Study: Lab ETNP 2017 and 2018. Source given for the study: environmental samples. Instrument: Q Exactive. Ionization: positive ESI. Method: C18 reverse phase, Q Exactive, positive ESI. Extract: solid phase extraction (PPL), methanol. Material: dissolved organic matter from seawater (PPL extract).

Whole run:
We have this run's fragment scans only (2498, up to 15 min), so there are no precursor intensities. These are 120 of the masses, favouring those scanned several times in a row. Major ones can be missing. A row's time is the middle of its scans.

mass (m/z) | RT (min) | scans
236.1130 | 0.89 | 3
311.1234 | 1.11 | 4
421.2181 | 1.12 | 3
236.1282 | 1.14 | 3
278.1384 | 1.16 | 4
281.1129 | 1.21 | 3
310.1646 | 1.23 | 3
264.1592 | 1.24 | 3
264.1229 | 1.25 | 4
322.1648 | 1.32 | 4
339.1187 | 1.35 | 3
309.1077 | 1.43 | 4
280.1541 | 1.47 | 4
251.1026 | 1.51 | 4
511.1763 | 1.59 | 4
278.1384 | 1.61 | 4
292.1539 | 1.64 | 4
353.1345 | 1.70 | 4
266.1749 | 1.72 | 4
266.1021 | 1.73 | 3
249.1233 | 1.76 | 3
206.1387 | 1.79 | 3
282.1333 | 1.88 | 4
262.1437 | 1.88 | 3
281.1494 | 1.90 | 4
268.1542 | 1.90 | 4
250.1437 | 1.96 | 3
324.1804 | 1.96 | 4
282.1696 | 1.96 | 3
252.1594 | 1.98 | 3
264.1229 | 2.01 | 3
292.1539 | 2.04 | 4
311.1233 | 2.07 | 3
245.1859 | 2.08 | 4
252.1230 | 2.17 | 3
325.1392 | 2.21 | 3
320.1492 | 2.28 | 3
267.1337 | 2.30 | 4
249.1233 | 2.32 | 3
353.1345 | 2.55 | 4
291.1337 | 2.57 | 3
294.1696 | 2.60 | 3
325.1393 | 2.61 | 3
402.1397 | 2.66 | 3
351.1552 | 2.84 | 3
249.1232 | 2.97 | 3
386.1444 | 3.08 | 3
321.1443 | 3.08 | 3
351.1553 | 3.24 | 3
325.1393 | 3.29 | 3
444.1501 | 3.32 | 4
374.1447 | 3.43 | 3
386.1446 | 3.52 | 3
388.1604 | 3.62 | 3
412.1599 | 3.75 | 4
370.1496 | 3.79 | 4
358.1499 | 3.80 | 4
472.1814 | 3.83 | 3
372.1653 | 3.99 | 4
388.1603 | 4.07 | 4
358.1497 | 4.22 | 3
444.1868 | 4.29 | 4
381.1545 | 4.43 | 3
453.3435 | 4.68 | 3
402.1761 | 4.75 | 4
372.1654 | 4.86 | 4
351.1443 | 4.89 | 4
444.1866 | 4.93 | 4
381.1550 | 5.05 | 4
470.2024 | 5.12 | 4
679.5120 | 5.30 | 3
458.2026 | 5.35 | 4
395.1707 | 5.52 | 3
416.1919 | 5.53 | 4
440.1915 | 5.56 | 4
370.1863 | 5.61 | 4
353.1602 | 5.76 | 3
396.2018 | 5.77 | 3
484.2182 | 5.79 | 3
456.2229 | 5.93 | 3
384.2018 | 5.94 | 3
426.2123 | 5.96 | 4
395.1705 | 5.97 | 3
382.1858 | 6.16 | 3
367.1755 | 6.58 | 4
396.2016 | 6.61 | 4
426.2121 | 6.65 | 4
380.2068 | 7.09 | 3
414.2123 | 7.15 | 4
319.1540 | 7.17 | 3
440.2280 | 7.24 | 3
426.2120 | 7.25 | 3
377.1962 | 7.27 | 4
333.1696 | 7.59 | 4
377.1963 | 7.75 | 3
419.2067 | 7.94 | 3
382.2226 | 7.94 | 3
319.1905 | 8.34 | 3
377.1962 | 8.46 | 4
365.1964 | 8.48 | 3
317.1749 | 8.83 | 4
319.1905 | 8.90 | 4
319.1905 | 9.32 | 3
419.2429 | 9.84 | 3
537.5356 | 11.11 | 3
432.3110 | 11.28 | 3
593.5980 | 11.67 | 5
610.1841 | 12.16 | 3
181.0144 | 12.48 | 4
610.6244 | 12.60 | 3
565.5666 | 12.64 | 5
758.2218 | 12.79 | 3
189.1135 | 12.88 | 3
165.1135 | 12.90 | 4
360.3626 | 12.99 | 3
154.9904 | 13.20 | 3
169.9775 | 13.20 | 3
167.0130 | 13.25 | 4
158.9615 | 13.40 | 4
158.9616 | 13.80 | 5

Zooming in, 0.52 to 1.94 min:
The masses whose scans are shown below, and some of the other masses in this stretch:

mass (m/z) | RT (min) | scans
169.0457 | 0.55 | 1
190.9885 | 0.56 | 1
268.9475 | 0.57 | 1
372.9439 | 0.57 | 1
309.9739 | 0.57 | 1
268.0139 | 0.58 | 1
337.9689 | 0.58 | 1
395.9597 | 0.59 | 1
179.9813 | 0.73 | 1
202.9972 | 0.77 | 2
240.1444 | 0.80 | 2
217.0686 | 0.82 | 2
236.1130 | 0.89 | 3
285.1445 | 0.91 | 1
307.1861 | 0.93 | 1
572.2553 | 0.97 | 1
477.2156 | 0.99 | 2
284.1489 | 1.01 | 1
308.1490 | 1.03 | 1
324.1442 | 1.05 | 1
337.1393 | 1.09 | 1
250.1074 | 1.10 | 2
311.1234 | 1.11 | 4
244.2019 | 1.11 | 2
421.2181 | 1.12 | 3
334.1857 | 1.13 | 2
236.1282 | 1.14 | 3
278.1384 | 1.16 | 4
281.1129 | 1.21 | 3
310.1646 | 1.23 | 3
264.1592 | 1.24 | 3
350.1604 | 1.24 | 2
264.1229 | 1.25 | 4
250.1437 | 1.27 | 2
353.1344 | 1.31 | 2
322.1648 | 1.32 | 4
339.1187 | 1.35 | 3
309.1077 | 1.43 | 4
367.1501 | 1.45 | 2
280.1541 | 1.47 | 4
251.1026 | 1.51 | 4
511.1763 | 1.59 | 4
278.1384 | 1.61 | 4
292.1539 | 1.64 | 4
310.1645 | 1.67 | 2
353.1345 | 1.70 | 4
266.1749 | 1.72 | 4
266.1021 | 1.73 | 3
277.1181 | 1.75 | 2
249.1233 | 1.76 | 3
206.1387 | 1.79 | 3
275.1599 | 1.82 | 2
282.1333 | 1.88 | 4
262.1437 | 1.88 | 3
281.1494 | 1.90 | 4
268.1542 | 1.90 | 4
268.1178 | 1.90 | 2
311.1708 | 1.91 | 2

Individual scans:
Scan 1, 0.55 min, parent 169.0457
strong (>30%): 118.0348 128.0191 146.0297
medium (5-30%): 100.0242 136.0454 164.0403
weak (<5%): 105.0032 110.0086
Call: Likely magnesium adduct ion: MgC5H9N2O3+.

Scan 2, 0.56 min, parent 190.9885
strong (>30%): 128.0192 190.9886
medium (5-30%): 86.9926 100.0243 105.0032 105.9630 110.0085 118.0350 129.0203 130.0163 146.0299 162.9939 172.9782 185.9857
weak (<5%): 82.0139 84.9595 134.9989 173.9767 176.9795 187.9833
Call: Likely inorganic or metal-containing ion. A better scan would help confirm this.

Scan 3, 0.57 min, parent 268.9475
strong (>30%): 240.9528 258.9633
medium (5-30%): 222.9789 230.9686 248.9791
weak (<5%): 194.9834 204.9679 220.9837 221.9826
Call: Likely inorganic or metal-containing ion.

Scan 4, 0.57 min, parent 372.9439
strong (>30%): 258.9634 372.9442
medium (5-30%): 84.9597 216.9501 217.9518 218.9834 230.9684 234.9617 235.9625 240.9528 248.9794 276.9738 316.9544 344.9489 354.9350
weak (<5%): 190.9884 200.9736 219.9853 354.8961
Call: Likely inorganic or metal-containing ion.

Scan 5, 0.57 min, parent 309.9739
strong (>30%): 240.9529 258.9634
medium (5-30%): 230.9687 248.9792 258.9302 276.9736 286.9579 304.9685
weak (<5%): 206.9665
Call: Likely inorganic or metal-containing ion.

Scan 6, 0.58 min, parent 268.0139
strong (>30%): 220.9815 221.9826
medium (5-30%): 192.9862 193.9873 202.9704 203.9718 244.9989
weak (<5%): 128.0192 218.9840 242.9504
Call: Likely inorganic or metal-containing ion.

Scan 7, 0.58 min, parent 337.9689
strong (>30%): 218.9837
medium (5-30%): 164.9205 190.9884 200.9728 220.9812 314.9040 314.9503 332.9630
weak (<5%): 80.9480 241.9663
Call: Likely inorganic or metal-containing ion.

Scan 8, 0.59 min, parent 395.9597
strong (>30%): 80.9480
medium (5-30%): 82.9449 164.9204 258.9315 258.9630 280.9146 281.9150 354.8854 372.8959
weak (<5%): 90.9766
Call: Likely inorganic or metal-containing ion.

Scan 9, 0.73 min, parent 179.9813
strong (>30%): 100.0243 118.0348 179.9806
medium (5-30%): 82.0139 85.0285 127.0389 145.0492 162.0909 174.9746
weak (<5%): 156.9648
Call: Losses from the precursor: SO3 to 100.0243.

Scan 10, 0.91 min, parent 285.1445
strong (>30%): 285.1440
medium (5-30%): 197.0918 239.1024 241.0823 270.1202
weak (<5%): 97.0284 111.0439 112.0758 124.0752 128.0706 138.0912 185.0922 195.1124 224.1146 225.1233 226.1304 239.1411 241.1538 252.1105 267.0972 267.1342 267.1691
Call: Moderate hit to Palythene, CC=CNC1=C(OC)C(=NCC(=O)O)CC(O)(CO)C1; C13H20N2O5 as [M+H]+. The formula is firmer than the structure. Alternative with the same formula: CCC=NC1=C(OC)C(=NCC(=O)O)CC(O)(CO)C1.
Annotated peaks: 195.1124 = C10H15N2O2+ (loss of C3H6O3) | 197.0918 = C9H13N2O3+ (loss of C4H8O2) | 224.1146 = C11H16N2O3+• | 226.1304 = C11H18N2O3+• | 239.1024 = C11H15N2O4+ (loss of C2H6O) | 241.0823 = C10H13N2O5+ (loss of C3H8) | 267.1342 = C13H19N2O4+ (loss of H2O) | 270.1202 = C12H18N2O5+• | 285.1440 = C13H21N2O5+ precursor

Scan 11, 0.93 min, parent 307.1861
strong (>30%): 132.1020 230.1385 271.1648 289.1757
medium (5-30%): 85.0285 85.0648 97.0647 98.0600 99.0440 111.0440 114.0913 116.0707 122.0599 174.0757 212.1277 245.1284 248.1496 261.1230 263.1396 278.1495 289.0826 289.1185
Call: Likely formula C13H26N2O6 ([M+H]+, ion C13H27N2O6+).
Annotated peaks: 85.0285 = C4H5O2+ | 85.0648 = C5H9O+ | 97.0647 = C6H9O+ | 98.0600 = C5H8NO+ | 99.0440 = C5H7O2+ | 111.0440 = C6H7O2+ | 114.0913 = C6H12NO+ | 116.0707 = C5H10NO2+ | 122.0599 = C7H8NO+ | 132.1020 = C6H14NO2+ | 174.0757 = C7H12NO4+ | 212.1277 = C11H18NO3+ | 230.1385 = C11H20NO4+ (loss of C2H7NO2) | 248.1496 = C11H22NO5+ (loss of C2H5NO) | 271.1648 = C13H23N2O4+ (loss of 2 H2O) | 289.1757 = C13H25N2O5+ (loss of H2O)

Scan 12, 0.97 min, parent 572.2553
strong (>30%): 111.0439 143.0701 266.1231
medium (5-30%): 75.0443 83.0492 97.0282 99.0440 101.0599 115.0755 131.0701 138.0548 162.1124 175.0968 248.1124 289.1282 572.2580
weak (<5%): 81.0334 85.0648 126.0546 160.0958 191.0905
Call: Tentative composition C23H42NO15+.
Annotated peaks: 75.0443 = C3H7O2+ | 83.0492 = C5H7O+ | 85.0648 = C5H9O+ | 97.0282 = C5H5O2+ | 99.0440 = C5H7O2+ | 101.0599 = C5H9O2+ | 111.0439 = C6H7O2+ | 115.0755 = C6H11O2+ | 126.0546 = C6H8NO2+ | 131.0701 = C6H11O3+ | 138.0548 = C7H8NO2+ | 143.0701 = C7H11O3+ | 162.1124 = C7H16NO3+ | 175.0968 = C8H15O4+ | 191.0905 = C8H15O5+ | 248.1124 = C10H18NO6+ | 266.1231 = C10H20NO7+ | 289.1282 = C13H21O7+ | 572.2580 = C23H42NO15+ precursor

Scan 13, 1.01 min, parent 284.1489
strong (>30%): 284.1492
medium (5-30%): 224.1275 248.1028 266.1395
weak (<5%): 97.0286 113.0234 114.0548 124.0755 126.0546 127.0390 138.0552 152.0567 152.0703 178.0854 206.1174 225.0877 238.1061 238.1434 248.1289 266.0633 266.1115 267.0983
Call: Tentative composition C14H22NO5+.
Annotated peaks: 97.0286 = C5H5O2+ | 113.0234 = C5H5O3+ | 114.0548 = C5H8NO2+ | 124.0755 = C7H10NO+ | 126.0546 = C6H8NO2+ | 127.0390 = C6H7O3+ | 138.0552 = C7H8NO2+ | 152.0703 = C8H10NO2+ | 178.0854 = C10H12NO2+ | 206.1174 = C12H16NO2+ (loss of C2H6O3) | 224.1275 = C12H18NO3+ (loss of C2H4O2) | 238.1434 = C13H20NO3+ (loss of CH2O2) | 248.1289 = C14H18NO3+ (loss of 2 H2O) | 266.1395 = C14H20NO4+ (loss of H2O) | 284.1492 = C14H22NO5+ precursor

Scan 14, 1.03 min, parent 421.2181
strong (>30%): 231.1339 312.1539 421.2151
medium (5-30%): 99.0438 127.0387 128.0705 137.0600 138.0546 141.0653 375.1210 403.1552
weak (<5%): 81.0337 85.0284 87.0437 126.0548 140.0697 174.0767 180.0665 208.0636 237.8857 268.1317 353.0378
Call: Fragments with one fitting formula: 138.0546 C7H8NO2+, 137.0600 C8H9O2+, 128.0705 C6H10NO2+, 127.0387 C6H7O3+, 126.0548 C6H8NO2+, 99.0438 C5H7O2+, 87.0437 C4H7O2+, 85.0284 C4H5O2+, 81.0337 C5H5O+.

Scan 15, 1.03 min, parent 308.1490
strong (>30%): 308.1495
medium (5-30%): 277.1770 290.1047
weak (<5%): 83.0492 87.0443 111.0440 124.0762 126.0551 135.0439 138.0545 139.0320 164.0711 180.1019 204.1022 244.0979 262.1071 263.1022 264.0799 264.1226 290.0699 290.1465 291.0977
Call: Tentative composition C16H22NO5+. A better scan would help confirm this.

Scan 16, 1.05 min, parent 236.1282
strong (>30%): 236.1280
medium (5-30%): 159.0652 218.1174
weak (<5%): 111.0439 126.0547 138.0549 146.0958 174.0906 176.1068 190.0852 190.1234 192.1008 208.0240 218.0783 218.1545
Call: Tentative composition C13H18NO3+.

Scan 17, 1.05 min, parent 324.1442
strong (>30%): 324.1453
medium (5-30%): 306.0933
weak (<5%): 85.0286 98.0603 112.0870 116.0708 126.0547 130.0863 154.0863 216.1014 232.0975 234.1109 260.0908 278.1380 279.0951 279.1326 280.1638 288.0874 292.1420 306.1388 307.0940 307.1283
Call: Tentative composition C16H22NO6+.
Annotated peaks: 85.0286 = C4H5O2+ | 98.0603 = C5H8NO+ | 116.0708 = C5H10NO2+ | 126.0547 = C6H8NO2+ | 130.0863 = C6H12NO2+ | 154.0863 = C8H12NO2+ | 216.1014 = C13H14NO2+ | 232.0975 = C13H14NO3+ (loss of C3H8O3) | 260.0908 = C14H14NO4+ | 278.1380 = C15H20NO4+ (loss of CH2O2) | 324.1453 = C16H22NO6+ precursor

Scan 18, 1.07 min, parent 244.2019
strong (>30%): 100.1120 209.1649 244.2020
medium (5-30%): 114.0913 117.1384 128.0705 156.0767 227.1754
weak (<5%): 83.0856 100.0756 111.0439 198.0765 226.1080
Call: [M+H]+ of C12H25N3O2; best candidate, uncertain: N'-(6-aminohexyl)hexanediamide, NCCCCCCNC(=O)CCCCC(N)=O.
Chance of each structure for C12H25N3O2 [M+H]+: 51% N'-(6-aminohexyl)hexanediamide, NCCCCCCNC(=O)CCCCC(N)=O | 49% something else
Annotated peaks: 100.1120 = C6H14N+ | 114.0913 = C6H12NO+ | 117.1384 = C6H17N2+ | 128.0705 = C6H10NO2+ | 209.1649 = C12H21N2O+ (loss of H2O + NH3) | 227.1754 = C12H23N2O2+ (loss of NH3) | 244.2020 = C12H26N3O2+ precursor

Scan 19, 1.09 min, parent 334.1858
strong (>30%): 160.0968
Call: Tentative composition C15H28NO7+. A better scan would help confirm this.
Annotated peaks: 160.0968 = C7H14NO3+

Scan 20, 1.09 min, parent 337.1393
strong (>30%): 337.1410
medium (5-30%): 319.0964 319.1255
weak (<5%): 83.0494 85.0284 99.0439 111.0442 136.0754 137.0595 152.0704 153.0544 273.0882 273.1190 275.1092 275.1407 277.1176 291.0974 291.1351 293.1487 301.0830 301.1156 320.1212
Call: Tentative composition C16H21N2O6+.

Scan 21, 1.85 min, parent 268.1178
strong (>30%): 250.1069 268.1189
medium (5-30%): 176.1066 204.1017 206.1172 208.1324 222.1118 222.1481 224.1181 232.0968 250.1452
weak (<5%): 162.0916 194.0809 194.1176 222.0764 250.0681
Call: Likely formula C13H17NO5 ([M+H]+, ion C13H18NO5+).
Annotated peaks: 176.1066 = C11H14NO+ (loss of C2H4O4) | 204.1017 = C12H14NO2+ (loss of CH2O2 + H2O) | 206.1172 = C12H16NO2+ (loss of CH2O3) | 222.1118 = C12H16NO3+ (loss of CH2O2) | 232.0968 = C13H14NO3+ (loss of 2 H2O) | 250.1069 = C13H16NO4+ (loss of H2O) | 268.1189 = C13H18NO5+ precursor

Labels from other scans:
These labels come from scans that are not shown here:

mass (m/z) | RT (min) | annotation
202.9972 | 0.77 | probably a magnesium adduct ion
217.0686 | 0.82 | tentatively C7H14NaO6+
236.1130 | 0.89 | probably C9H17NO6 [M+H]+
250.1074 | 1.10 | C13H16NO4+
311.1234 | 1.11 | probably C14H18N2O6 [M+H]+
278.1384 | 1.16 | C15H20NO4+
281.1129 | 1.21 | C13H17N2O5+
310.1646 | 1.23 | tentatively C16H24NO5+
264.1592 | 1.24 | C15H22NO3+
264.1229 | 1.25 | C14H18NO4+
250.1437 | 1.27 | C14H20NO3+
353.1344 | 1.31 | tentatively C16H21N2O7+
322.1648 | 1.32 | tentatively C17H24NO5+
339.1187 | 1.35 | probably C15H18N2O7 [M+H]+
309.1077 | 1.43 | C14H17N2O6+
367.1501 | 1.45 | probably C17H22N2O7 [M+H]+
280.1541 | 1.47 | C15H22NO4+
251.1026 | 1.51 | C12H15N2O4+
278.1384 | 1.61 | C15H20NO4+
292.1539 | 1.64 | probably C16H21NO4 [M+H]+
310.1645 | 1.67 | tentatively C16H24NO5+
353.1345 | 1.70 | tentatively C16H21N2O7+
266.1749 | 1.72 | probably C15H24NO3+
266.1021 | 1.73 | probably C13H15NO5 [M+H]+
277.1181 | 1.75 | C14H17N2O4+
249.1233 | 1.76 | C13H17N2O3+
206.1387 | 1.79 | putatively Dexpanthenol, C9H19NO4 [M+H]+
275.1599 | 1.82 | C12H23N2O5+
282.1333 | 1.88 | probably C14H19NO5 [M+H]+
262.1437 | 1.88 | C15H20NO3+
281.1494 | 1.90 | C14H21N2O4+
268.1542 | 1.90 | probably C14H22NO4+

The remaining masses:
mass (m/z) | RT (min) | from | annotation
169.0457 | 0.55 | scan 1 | probably a magnesium adduct ion
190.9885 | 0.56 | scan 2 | probably an inorganic or metal-containing ion
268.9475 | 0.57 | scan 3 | probably an inorganic or metal-containing ion
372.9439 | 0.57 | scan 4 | probably an inorganic or metal-containing ion
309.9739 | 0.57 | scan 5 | probably an inorganic or metal-containing ion
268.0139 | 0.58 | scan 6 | probably an inorganic or metal-containing ion
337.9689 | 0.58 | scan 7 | probably an inorganic or metal-containing ion
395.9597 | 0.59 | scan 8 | probably an inorganic or metal-containing ion
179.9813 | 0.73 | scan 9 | no label
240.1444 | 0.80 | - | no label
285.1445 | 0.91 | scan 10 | tentatively Palythene or an isomer, C13H20N2O5 [M+H]+
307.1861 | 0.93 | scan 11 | probably C13H26N2O6 [M+H]+
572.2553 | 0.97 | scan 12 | tentatively C23H42NO15+
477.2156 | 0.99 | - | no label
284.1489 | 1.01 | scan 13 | tentatively C14H22NO5+
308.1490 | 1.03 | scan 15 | tentatively C16H22NO5+
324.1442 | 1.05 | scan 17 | tentatively C16H22NO6+
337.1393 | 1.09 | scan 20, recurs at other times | tentatively C16H21N2O6+ (perhaps background, or a peak's tail)
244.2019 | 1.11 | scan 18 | tentatively N'-(6-aminohexyl)hexanediamide, C12H25N3O2 [M+H]+, usually a lab contaminant
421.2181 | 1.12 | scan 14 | no label
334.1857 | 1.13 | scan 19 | tentatively C15H28NO7+
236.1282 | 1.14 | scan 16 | tentatively C13H18NO3+
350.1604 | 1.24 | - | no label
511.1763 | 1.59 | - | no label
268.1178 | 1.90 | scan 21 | probably C13H17NO5 [M+H]+
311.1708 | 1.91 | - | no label